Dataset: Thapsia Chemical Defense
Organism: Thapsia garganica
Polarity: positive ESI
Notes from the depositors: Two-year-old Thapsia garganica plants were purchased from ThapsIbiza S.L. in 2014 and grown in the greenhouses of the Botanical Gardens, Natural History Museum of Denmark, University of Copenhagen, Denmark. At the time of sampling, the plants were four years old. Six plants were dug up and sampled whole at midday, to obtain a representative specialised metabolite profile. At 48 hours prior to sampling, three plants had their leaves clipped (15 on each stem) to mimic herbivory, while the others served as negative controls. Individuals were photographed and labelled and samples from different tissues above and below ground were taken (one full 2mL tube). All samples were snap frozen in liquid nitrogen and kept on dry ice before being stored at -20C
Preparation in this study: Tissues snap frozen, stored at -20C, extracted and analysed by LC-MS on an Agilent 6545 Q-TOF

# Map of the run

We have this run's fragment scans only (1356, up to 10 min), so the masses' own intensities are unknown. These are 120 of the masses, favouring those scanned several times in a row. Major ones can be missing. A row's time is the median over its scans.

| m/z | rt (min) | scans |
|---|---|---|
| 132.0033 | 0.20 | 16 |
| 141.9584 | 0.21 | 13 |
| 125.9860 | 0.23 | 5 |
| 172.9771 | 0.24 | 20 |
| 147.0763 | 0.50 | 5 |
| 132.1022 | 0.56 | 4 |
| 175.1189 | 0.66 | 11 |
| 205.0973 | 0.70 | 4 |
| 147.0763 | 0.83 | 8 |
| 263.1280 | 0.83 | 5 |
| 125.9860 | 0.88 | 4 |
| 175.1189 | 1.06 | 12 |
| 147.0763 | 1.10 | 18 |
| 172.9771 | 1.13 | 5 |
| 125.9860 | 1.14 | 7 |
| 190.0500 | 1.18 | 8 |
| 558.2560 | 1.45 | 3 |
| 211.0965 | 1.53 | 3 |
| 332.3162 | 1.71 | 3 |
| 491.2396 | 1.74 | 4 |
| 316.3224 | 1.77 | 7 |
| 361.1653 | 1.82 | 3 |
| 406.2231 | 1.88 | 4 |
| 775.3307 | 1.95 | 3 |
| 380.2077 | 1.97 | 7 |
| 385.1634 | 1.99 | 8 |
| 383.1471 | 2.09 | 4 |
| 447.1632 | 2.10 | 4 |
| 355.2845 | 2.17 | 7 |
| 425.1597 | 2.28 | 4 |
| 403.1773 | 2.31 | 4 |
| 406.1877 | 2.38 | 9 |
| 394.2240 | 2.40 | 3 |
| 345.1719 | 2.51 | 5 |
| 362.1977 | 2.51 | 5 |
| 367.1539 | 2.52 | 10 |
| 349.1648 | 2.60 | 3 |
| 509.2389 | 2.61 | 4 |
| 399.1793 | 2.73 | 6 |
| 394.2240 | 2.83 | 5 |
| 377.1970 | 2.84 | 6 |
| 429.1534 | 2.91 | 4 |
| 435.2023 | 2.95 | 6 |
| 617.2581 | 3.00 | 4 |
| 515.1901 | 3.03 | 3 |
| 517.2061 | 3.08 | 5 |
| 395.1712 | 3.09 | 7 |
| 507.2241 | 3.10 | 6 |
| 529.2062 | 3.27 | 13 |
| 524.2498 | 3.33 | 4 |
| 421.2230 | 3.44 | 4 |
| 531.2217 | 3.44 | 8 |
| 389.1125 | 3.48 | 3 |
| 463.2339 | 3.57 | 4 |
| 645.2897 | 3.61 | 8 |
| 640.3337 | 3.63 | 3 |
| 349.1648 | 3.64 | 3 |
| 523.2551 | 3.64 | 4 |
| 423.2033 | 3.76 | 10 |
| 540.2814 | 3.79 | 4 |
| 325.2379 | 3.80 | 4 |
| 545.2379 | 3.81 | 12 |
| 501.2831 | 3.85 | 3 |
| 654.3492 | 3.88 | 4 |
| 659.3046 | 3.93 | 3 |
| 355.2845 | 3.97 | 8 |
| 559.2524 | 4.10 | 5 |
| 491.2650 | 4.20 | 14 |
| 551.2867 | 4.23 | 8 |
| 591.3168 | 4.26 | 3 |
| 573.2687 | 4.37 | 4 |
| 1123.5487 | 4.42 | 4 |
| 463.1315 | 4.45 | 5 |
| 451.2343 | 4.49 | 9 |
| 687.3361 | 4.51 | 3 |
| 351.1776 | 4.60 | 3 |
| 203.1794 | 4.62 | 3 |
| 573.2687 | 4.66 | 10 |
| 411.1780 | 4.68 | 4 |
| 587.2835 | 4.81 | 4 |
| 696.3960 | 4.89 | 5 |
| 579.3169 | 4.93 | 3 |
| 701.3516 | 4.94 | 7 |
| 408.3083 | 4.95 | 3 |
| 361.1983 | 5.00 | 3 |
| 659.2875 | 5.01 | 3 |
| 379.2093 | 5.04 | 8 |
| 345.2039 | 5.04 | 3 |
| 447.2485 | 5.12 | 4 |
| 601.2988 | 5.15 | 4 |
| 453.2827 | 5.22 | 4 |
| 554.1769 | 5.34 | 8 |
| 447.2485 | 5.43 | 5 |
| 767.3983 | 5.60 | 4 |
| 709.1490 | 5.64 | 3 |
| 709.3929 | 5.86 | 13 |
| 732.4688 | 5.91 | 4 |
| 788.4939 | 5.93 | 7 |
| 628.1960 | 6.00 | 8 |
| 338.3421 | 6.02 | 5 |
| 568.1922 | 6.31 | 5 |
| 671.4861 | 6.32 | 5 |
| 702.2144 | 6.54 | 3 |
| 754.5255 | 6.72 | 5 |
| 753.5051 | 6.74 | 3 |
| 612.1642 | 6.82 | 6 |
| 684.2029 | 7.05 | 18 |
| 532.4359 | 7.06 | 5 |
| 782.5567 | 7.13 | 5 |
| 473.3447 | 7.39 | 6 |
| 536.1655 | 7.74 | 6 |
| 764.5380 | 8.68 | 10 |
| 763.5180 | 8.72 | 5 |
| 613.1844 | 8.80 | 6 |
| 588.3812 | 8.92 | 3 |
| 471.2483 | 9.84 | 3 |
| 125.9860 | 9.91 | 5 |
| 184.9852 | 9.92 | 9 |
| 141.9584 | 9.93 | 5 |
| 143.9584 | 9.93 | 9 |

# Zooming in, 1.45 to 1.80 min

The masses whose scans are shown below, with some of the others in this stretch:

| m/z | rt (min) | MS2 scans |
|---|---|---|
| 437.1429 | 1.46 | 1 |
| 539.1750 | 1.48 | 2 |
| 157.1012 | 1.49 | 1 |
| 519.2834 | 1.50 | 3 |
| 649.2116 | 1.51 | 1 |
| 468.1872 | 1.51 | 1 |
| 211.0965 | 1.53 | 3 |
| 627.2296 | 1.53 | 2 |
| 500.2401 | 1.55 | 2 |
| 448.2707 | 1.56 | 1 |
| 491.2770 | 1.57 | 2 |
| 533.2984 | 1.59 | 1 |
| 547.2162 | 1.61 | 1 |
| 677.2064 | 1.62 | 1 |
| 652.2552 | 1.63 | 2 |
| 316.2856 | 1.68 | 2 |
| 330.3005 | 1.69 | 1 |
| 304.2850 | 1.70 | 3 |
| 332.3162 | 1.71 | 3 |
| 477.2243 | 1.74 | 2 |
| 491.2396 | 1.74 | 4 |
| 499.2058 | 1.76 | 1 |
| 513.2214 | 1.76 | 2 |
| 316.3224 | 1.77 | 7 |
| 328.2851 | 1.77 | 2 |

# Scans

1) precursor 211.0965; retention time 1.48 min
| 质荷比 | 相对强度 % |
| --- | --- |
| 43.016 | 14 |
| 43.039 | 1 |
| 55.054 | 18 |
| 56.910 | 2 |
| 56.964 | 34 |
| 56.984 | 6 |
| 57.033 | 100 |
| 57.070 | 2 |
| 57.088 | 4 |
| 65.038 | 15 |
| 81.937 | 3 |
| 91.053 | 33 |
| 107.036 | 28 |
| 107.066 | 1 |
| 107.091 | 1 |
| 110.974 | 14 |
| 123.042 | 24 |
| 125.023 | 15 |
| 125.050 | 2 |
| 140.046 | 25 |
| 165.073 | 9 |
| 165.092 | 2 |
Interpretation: Ion C11H15O4+, likely [M+H]+ of C11H14O4; structure open. (p = 0.77).
Peak formulas, by exact mass:
- 140.046 C7H8O3+•
- 125.023 C6H5O3+ loss of C5H10O
- 91.053 C7H7+
- 65.038 C5H5+
- 57.033 C3H5O+
- 55.054 C4H7+
Possible structures for C11H14O4 [M+H]+ (probability):
- Propiosyringone, CCC(=O)c1cc(OC)c(O)c(OC)c1 0.19
- (2,3-dimethoxyphenyl) propanoate, CCC(=O)Oc1cccc(OC)c1OC 0.11
- C=C(C=CC=CC)OC(=O)OCC1CO1 0.04
- none of these 0.66

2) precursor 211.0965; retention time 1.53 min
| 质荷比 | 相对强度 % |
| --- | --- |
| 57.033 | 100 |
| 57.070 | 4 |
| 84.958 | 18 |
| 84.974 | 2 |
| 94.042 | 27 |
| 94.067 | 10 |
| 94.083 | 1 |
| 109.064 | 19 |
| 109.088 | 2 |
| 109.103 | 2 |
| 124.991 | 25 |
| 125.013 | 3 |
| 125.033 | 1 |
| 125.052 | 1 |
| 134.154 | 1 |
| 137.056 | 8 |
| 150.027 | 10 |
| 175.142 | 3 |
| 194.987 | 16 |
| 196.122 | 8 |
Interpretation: Best ion formula, uncertain: C11H15O4+. (p = 0.81).
Peak formulas, by exact mass:
- 109.064 C7H9O+
- 57.033 C3H5O+
Possible structures for C11H14O4 [M+H]+ (probability):
- 2-(4-methoxyphenyl)-1,3-dioxan-5-ol, COc1ccc(C2OCC(O)CO2)cc1 0.10
- Propiosyringone, CCC(=O)c1cc(OC)c(O)c(OC)c1 0.03
- none of these 0.87

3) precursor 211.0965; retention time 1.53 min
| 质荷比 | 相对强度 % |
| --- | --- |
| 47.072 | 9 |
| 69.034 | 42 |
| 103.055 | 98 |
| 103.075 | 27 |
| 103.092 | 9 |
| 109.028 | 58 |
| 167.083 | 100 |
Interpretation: Best ion formula, uncertain: C11H15O4+. (p = 0.65).
Peak formulas, by exact mass:
- 109.028 C6H5O2+
- 103.075 C5H11O2+
- 103.055 C8H7+
- 69.034 C4H5O+

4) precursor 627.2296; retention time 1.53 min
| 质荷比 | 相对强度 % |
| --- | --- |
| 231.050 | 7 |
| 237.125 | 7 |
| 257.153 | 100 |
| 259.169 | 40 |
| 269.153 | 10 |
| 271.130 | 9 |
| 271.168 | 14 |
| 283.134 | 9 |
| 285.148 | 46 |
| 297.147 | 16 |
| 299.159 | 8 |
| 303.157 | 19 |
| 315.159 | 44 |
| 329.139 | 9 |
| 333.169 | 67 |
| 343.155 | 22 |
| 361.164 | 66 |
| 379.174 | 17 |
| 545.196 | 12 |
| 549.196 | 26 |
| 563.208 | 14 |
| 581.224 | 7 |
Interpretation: Best ion formula, uncertain: C29H39O15+. (p = 0.76).
Peak formulas, by exact mass:
- 581.224 C28H37O13+ loss of CH2O2
- 563.208 C28H35O12+ loss of CH2O2 + H2O
- 549.196 C27H33O12+ loss of C2H6O3
- 379.174 C20H27O7+
- 361.164 C20H25O6+
- 343.155 C20H23O5+
- 333.169 C19H25O5+
- 329.139 C19H21O5+
- 315.159 C19H23O4+
- 303.157 C18H23O4+
- 297.147 C19H21O3+
- 285.148 C18H21O3+
- 283.134 C18H19O3+
- 271.168 C18H23O2+
- 271.130 C17H19O3+
- 269.153 C18H21O2+
- 259.169 C17H23O2+
- 257.153 C17H21O2+
- 237.125 C17H17O+
- 231.050 C9H11O7+

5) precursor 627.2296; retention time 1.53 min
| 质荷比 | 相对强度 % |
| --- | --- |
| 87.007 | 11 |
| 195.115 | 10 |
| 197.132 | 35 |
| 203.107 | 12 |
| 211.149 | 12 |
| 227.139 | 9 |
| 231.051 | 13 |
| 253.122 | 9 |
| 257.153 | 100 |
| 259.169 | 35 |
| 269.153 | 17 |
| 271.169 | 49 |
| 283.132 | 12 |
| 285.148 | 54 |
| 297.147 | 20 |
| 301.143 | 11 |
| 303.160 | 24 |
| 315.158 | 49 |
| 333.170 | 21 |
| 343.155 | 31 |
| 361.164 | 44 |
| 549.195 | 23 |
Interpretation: Best ion formula, uncertain: C29H39O15+. A better scan would help confirm this. (p = 0.75).
Peak formulas, by exact mass:
- 549.195 C27H33O12+ loss of C2H6O3
- 361.164 C20H25O6+
- 343.155 C20H23O5+
- 333.170 C19H25O5+
- 315.158 C19H23O4+
- 303.160 C18H23O4+
- 301.143 C18H21O4+
- 297.147 C19H21O3+
- 285.148 C18H21O3+
- 283.132 C18H19O3+
- 271.169 C18H23O2+
- 269.153 C18H21O2+
- 259.169 C17H23O2+
- 257.153 C17H21O2+
- 253.122 C17H17O2+
- 231.051 C9H11O7+
- 211.149 C16H19+
- 203.107 C13H15O2+
- 197.132 C15H17+
- 195.115 C15H15+
- 87.007 C3H3O3+

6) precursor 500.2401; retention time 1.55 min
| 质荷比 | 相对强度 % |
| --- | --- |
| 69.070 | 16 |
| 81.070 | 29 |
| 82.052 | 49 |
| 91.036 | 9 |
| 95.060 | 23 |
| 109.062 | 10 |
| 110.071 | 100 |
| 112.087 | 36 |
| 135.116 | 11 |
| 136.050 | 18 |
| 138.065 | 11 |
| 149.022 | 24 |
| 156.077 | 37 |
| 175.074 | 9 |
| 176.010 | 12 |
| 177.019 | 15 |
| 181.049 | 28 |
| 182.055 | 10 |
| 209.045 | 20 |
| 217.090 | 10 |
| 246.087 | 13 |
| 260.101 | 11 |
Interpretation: Ion C26H34N3O7+, likely [M+H]+ of C26H33N3O7; structure open. (p = 0.89). Class: Carboxylic acids and derivatives.
Peak formulas, by exact mass:
- 260.101 C13H14N3O3+
- 246.087 C12H12N3O3+
- 209.045 C10H9O5+
- 181.049 C9H9O4+
- 177.019 C9H5O4+
- 175.074 C11H11O2+
- 156.077 C6H10N3O2+
- 149.022 C8H5O3+
- 138.065 C6H8N3O+
- 136.050 C6H6N3O+
- 135.116 C10H15+
- 112.087 C5H10N3+
- 110.071 C5H8N3+
- 109.062 C5H7N3+•
- 95.060 C5H7N2+
- 81.070 C6H9+
- 69.070 C5H9+

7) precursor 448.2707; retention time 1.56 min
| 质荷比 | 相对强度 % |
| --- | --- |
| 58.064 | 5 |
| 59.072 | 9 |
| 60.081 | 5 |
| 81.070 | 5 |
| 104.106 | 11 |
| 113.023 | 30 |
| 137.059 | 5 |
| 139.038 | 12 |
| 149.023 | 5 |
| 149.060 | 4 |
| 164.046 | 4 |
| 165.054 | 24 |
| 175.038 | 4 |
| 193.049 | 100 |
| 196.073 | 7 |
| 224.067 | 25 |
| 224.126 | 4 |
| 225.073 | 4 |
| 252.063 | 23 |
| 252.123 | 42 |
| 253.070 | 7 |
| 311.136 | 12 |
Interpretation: Best ion formula, uncertain: C25H38NO6+. (p = 0.78).
Peak formulas, by exact mass:
- 311.136 C15H21NO6+•
- 252.123 C13H18NO4+
- 252.063 C12H12O6+•
- 224.126 C12H18NO3+
- 224.067 C11H12O5+•
- 193.049 C10H9O4+
- 165.054 C9H9O3+
- 149.023 C8H5O3+
- 139.038 C7H7O3+
- 137.059 C8H9O2+
- 113.023 C5H5O3+
- 104.106 C5H14NO+
- 81.070 C6H9+
- 60.081 C3H10N+
- 58.064 C3H8N+

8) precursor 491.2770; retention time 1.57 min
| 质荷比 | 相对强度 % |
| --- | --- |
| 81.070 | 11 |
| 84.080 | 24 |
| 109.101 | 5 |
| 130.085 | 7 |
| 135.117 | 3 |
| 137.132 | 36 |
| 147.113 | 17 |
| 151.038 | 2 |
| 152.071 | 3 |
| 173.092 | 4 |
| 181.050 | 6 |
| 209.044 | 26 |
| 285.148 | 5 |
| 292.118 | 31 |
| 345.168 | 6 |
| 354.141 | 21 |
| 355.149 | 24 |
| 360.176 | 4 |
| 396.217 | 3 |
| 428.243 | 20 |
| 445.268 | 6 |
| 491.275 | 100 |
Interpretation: Neutral losses: CH2O2 to 445.268. Low-mass fragments fit 152.071 C8H10NO2+, 137.132 C10H17+, 135.117 C10H15+, 109.101 C8H13+, 84.080 C5H10N+, 81.070 C6H9+. Commonly read as 84.080 (lysine or pipecolate immonium), though other structures fit. Formula candidates: C26H39N2O7+, score 0.35. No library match.

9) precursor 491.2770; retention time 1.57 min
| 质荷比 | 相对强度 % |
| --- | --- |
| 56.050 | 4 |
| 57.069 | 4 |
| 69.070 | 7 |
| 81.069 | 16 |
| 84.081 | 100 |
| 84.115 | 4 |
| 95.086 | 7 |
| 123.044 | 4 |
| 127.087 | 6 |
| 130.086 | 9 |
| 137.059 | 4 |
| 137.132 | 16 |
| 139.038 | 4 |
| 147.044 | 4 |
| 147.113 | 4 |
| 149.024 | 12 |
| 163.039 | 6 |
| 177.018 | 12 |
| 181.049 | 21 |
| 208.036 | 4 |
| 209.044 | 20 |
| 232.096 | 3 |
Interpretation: Low-mass fragments fit 137.132 C10H17+, 95.086 C7H11+, 84.081 C5H10N+, 69.070 C5H9+. Commonly read as 84.081 (lysine or pipecolate immonium), though other structures fit. No formula scored well. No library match.

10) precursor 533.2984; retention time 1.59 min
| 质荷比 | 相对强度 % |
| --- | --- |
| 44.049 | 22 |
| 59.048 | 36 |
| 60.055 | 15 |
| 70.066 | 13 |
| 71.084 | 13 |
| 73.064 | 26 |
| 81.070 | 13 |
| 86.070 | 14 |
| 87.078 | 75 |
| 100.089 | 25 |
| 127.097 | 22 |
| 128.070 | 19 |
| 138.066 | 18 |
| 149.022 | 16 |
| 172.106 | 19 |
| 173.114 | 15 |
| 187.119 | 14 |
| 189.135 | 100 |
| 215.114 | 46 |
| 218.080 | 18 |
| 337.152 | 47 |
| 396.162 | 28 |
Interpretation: Low-mass fragments fit 127.097 C5H11N4+, 86.070 C3H8N3+, 81.070 C6H9+, 71.084 C5H11+, 70.066 C4H8N+, 59.048 C3H7O+, 44.049 C2H6N+. No formula scored well. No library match.

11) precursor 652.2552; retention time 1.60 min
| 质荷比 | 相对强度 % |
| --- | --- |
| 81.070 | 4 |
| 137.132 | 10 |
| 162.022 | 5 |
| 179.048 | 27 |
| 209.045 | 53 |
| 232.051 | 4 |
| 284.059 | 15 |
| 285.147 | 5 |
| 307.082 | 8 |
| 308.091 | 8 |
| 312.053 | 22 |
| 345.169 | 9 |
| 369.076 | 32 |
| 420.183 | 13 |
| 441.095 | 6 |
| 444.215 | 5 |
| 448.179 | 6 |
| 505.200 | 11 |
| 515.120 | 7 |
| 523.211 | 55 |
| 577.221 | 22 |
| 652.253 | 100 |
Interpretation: Best ion formula, uncertain: C30H42N3O11S+. A better scan would help confirm this. (p = 0.77).
Peak formulas, by exact mass:
- 652.253 precursor
- 577.221 C28H37N2O9S+ loss of C2H5NO2
- 523.211 C25H35N2O8S+
- 515.120 C20H25N3O11S+•
- 505.200 C25H33N2O7S+
- 441.095 C18H21N2O9S+
- 209.045 C10H9O5+
- 162.022 C5H8NO3S+
- 137.132 C10H17+
- 81.070 C6H9+

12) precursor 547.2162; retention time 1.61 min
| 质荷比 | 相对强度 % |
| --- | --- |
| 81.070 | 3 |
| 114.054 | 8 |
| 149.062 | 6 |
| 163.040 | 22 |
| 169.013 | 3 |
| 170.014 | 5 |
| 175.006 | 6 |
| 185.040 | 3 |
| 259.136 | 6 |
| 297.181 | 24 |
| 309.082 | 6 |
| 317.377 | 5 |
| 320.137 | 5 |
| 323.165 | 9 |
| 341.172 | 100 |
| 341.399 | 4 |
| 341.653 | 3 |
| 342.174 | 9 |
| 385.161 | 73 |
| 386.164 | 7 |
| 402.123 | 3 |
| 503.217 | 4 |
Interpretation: Best ion formula, uncertain: C26H36NaO11+. A better scan would help confirm this. (p = 0.88).
Peak formulas, by exact mass:
- 385.161 C20H26NaO6+
- 323.165 C21H23O3+
- 309.082 C11H17O10+
- 297.181 C18H26NaO2+
- 163.040 C9H7O3+

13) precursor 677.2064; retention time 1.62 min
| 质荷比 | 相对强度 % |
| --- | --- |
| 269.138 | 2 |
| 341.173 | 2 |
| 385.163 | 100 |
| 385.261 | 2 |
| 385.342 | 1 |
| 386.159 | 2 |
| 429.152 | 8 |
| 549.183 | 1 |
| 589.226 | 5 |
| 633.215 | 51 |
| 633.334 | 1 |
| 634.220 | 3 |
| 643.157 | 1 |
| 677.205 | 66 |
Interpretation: Best ion formula, uncertain: C30H38NaO16+. (p = 0.73).
Peak formulas, by exact mass:
- 677.205 precursor
- 633.215 C29H38NaO14+ loss of CO2

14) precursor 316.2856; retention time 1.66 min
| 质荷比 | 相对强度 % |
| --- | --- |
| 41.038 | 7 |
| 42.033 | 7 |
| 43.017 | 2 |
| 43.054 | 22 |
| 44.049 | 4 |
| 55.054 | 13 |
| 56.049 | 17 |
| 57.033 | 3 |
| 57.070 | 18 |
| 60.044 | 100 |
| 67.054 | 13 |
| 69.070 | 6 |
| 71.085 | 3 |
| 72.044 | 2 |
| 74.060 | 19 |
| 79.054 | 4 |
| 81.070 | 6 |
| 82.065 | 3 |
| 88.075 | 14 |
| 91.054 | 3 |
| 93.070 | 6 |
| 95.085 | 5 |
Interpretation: Ion C18H38NO3+, likely [M+H]+ of C18H37NO3; structure open. (p = 0.76).
Peak formulas, by exact mass:
- 95.085 C7H11+
- 93.070 C7H9+
- 88.075 C4H10NO+
- 81.070 C6H9+
- 74.060 C3H8NO+
- 69.070 C5H9+
- 67.054 C5H7+
- 60.044 C2H6NO+
- 57.070 C4H9+
- 56.049 C3H6N+
- 55.054 C4H7+
- 43.054 C3H7+
- 42.033 C2H4N+
- 41.038 C3H5+

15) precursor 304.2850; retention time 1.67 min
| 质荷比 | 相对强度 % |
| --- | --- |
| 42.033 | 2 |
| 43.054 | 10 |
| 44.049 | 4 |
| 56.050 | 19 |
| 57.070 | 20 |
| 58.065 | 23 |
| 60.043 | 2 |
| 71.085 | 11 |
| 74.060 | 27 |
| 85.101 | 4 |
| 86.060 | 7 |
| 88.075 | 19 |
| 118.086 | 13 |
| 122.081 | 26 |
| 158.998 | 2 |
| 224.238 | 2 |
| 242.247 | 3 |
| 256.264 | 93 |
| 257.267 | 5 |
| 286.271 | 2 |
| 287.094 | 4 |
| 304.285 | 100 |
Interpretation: Tentatively N,N-bis(2-hydroxyethyl)tridecan-1-amine oxide, CCCCCCCCCCCCC[N+]([O-])(CCO)CCO or a related isomer (C17H37NO3, [M+H]+). (p = 0.54). Class: Organonitrogen compounds.
Peak formulas, by exact mass:
- 304.285 precursor
- 256.264 C16H34NO+ loss of CH4O2
- 122.081 C4H12NO3+
- 118.086 C5H12NO2+
- 88.075 C4H10NO+
- 86.060 C4H8NO+
- 85.101 C6H13+
- 74.060 C3H8NO+
- 71.085 C5H11+
- 58.065 C3H8N+
- 57.070 C4H9+
- 56.050 C3H6N+
- 44.049 C2H6N+
- 43.054 C3H7+

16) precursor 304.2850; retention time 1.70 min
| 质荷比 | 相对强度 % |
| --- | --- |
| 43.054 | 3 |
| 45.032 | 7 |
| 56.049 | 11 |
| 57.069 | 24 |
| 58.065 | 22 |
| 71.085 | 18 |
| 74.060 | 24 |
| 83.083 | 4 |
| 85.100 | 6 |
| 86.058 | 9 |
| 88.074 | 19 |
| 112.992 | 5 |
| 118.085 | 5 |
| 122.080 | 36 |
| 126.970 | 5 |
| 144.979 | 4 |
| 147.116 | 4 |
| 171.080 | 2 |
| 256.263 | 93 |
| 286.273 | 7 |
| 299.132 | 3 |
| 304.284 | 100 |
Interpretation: Tentatively N,N-bis(2-hydroxyethyl)tridecan-1-amine oxide, CCCCCCCCCCCCC[N+]([O-])(CCO)CCO or a related isomer (C17H37NO3, [M+H]+). (p = 0.54). Class: Organonitrogen compounds.
Peak formulas, by exact mass:
- 304.284 precursor
- 286.273 C17H36NO2+ loss of H2O
- 256.263 C16H34NO+ loss of CH4O2
- 122.080 C4H12NO3+
- 118.085 C5H12NO2+
- 88.074 C4H10NO+
- 85.100 C6H13+
- 74.060 C3H8NO+
- 71.085 C5H11+
- 58.065 C3H8N+
- 57.069 C4H9+
- 56.049 C3H6N+
- 45.032 C2H5O+

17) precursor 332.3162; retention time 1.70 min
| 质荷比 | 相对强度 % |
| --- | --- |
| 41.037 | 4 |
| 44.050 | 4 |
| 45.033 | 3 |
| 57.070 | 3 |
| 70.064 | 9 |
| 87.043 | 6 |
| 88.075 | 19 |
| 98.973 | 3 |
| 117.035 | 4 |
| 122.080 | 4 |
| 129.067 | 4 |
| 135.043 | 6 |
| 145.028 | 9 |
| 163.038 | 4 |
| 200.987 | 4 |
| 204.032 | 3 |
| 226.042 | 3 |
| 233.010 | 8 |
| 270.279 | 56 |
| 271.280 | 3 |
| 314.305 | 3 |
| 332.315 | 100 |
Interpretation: Best ion formula, uncertain: C19H42NO3+. (p = 0.61).
Peak formulas, by exact mass:
- 332.315 precursor
- 314.305 C19H40NO2+ loss of H2O
- 270.279 C17H36NO+ loss of C2H6O2
- 122.080 C4H12NO3+
- 88.075 C4H10NO+
- 87.043 C4H7O2+
- 70.064 C4H8N+
- 57.070 C4H9+
- 45.033 C2H5O+
- 44.050 C2H6N+

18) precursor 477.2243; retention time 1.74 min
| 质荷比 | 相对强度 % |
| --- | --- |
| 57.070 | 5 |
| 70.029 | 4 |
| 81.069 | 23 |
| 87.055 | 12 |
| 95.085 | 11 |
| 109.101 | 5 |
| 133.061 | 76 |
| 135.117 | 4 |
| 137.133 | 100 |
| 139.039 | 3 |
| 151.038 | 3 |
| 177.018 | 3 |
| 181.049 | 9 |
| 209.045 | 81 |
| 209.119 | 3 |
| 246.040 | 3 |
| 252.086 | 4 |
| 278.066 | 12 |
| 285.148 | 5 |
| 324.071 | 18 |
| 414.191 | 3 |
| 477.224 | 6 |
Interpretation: Best ion formula, uncertain: C24H33N2O8+. A better scan would help confirm this. (p = 0.68).
Peak formulas, by exact mass:
- 477.224 precursor
- 324.071 C14H14NO8+
- 285.148 C18H21O3+
- 278.066 C13H12NO6+
- 209.045 C10H9O5+
- 181.049 C9H9O4+
- 137.133 C10H17+
- 135.117 C10H15+
- 133.061 C4H9N2O3+
- 109.101 C8H13+
- 95.085 C7H11+
- 87.055 C3H7N2O+
- 81.069 C6H9+
- 57.070 C4H9+

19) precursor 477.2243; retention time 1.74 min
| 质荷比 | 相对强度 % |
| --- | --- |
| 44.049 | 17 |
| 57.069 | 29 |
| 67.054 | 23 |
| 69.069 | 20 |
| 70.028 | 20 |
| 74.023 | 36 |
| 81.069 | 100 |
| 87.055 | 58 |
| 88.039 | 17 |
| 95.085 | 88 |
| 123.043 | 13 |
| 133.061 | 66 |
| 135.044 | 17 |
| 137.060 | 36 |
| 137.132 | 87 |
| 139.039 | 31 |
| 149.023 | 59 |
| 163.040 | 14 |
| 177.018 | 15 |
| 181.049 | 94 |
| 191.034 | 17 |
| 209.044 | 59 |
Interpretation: Ion formula C24H33N2O8+; adduct and structure open. (p = 0.93). Class: Carboxylic acids and derivatives.
Peak formulas, by exact mass:
- 209.044 C10H9O5+
- 191.034 C10H7O4+
- 181.049 C9H9O4+
- 177.018 C9H5O4+
- 163.040 C9H7O3+
- 149.023 C8H5O3+
- 139.039 C7H7O3+
- 137.132 C10H17+
- 137.060 C8H9O2+
- 135.044 C8H7O2+
- 133.061 C4H9N2O3+
- 123.043 C7H7O2+
- 95.085 C7H11+
- 88.039 C3H6NO2+
- 87.055 C3H7N2O+
- 81.069 C6H9+
- 74.023 C2H4NO2+
- 70.028 C3H4NO+
- 69.069 C5H9+
- 67.054 C5H7+
- 57.069 C4H9+
- 44.049 C2H6N+

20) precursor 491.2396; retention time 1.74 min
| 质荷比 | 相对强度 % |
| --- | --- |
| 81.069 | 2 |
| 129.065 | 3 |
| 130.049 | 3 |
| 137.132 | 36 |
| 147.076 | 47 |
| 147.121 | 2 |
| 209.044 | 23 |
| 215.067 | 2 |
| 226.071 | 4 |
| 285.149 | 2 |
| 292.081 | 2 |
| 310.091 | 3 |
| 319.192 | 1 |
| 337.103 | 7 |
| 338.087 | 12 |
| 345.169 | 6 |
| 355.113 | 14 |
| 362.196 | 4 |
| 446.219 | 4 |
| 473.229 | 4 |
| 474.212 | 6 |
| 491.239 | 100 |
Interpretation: Best ion formula, uncertain: C25H35N2O8+. (p = 0.89). Class: Carboxylic acids and derivatives.
Peak formulas, by exact mass:
- 491.239 precursor
- 474.212 C25H32NO8+ loss of NH3
- 473.229 C25H33N2O7+ loss of H2O
- 446.219 C24H32NO7+ loss of CH3NO
- 362.196 C20H28NO5+
- 355.113 C15H19N2O8+
- 345.169 C20H25O5+
- 338.087 C15H16NO8+
- 337.103 C15H17N2O7+
- 310.091 C14H16NO7+
- 292.081 C14H14NO6+
- 226.071 C10H12NO5+
- 209.044 C10H9O5+
- 147.076 C5H11N2O3+
- 137.132 C10H17+
- 130.049 C5H8NO3+
- 129.065 C5H9N2O2+
- 81.069 C6H9+

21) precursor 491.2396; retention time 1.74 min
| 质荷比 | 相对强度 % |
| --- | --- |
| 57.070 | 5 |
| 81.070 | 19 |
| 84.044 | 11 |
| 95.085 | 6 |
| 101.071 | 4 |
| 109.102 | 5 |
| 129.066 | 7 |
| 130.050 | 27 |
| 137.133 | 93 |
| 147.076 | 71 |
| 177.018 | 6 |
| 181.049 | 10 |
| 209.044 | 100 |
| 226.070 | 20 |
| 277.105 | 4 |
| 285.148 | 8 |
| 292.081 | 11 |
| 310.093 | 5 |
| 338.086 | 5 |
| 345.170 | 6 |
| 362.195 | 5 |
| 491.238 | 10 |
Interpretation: Best ion formula, uncertain: C25H35N2O8+. A better scan would help confirm this. (p = 0.87).
Peak formulas, by exact mass:
- 491.238 precursor
- 362.195 C20H28NO5+
- 345.170 C20H25O5+
- 338.086 C15H16NO8+
- 310.093 C14H16NO7+
- 292.081 C14H14NO6+
- 285.148 C18H21O3+
- 277.105 C15H17O5+
- 226.070 C10H12NO5+
- 209.044 C10H9O5+
- 181.049 C9H9O4+
- 177.018 C9H5O4+
- 147.076 C5H11N2O3+
- 137.133 C10H17+
- 130.050 C5H8NO3+
- 129.066 C5H9N2O2+
- 109.102 C8H13+
- 95.085 C7H11+
- 84.044 C4H6NO+
- 81.070 C6H9+
- 57.070 C4H9+

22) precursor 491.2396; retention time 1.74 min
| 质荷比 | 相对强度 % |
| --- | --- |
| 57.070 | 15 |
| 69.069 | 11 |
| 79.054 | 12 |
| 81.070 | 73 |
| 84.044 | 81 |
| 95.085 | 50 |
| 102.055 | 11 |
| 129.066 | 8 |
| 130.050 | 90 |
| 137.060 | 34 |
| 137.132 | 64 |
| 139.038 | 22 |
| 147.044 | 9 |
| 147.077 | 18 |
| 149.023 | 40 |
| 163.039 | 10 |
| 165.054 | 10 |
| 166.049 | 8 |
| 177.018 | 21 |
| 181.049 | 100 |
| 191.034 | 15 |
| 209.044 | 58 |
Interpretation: Best ion formula, uncertain: C25H35N2O8+. (p = 0.81). Class: Carboxylic acids and derivatives.
Peak formulas, by exact mass:
- 209.044 C10H9O5+
- 191.034 C10H7O4+
- 181.049 C9H9O4+
- 177.018 C9H5O4+
- 166.049 C8H8NO3+
- 165.054 C9H9O3+
- 163.039 C9H7O3+
- 149.023 C8H5O3+
- 147.077 C5H11N2O3+
- 147.044 C9H7O2+
- 139.038 C7H7O3+
- 137.132 C10H17+
- 137.060 C8H9O2+
- 130.050 C5H8NO3+
- 129.066 C5H9N2O2+
- 102.055 C4H8NO2+
- 95.085 C7H11+
- 84.044 C4H6NO+
- 81.070 C6H9+
- 79.054 C6H7+
- 69.069 C5H9+
- 57.070 C4H9+

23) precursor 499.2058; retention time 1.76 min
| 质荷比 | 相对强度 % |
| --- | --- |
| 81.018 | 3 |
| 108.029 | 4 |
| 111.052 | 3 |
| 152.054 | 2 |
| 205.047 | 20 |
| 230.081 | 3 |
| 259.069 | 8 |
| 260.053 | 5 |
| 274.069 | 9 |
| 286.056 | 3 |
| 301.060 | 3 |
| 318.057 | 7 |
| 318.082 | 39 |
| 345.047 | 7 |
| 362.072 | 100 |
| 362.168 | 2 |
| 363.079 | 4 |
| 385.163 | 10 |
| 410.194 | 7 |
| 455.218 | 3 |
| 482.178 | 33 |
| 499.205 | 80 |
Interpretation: Ion C24H32N2NaO8+, likely [M+Na]+ of C24H32N2O8; structure open. This ion alone may not settle the call. (p = 0.81).
Peak formulas, by exact mass:
- 499.205 precursor
- 482.178 C24H29NNaO8+ loss of NH3
- 318.057 C13H13NNaO7+
- 205.047 C9H10NaO4+
- 108.029 C2H6NO4+

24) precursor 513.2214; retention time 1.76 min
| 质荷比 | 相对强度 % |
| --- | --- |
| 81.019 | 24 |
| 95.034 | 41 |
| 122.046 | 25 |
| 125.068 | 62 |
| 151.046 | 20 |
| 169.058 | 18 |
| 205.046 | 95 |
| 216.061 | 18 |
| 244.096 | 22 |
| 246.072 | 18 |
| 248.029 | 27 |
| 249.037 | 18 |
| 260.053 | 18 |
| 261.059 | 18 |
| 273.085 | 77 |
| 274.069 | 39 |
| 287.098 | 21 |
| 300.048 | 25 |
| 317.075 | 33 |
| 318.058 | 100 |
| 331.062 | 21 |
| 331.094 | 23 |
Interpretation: Best ion formula, uncertain: C25H34N2NaO8+. This ion alone may not settle the call. (p = 0.84).
Peak formulas, by exact mass:
- 287.098 C13H16N2NaO4+
- 248.029 C10H9NaO6+•
- 246.072 C11H13NNaO4+
- 244.096 C14H14NO3+
- 169.058 C5H10N2NaO3+
- 151.046 C5H8N2NaO2+
- 125.068 C4H10N2NaO+
- 95.034 C2H7O4+

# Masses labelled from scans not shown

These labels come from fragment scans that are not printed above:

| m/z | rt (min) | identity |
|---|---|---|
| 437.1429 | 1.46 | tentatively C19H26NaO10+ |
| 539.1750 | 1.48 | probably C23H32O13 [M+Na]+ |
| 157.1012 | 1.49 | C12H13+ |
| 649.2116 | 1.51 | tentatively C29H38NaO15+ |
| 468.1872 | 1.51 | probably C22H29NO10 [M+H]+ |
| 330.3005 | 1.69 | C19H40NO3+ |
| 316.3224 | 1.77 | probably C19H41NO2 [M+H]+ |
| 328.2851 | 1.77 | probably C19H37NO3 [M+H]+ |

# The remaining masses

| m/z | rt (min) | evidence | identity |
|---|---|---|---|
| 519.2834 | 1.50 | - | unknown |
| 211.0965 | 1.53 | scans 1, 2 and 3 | probably C11H14O4 [M+H]+ |
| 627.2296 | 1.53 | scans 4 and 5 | tentatively C29H39O15+ |
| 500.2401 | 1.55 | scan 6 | probably C26H33N3O7 [M+H]+ |
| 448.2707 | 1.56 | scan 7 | tentatively C25H38NO6+ |
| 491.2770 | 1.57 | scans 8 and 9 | unknown |
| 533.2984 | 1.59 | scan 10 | unknown |
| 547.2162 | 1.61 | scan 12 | tentatively C26H36NaO11+ |
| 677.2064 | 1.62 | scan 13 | tentatively C30H38NaO16+ |
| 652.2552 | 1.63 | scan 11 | tentatively C30H42N3O11S+ |
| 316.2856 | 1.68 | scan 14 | probably C18H37NO3 [M+H]+ |
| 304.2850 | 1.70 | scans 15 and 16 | tentatively N,N-bis(2-hydroxyethyl)tridecan-1-amine oxide or an isomer, C17H37NO3 [M+H]+, usually a lab contaminant |
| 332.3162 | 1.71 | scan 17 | tentatively C19H42NO3+ |
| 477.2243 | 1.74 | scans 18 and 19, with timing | probably [M+H]+ of the molecule that gives 499.2058 (C24H32N2O8) |
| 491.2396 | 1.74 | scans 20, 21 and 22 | tentatively C25H35N2O8+ |
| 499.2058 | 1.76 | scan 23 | probably C24H32N2O8 [M+Na]+ |
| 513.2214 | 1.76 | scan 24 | tentatively C25H34N2NaO8+ |

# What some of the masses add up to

- At 1.76 min, 2 masses probably come from one molecule, C24H32N2O8: 499.2058 [M+Na]+ and 477.2243 [M+H]+.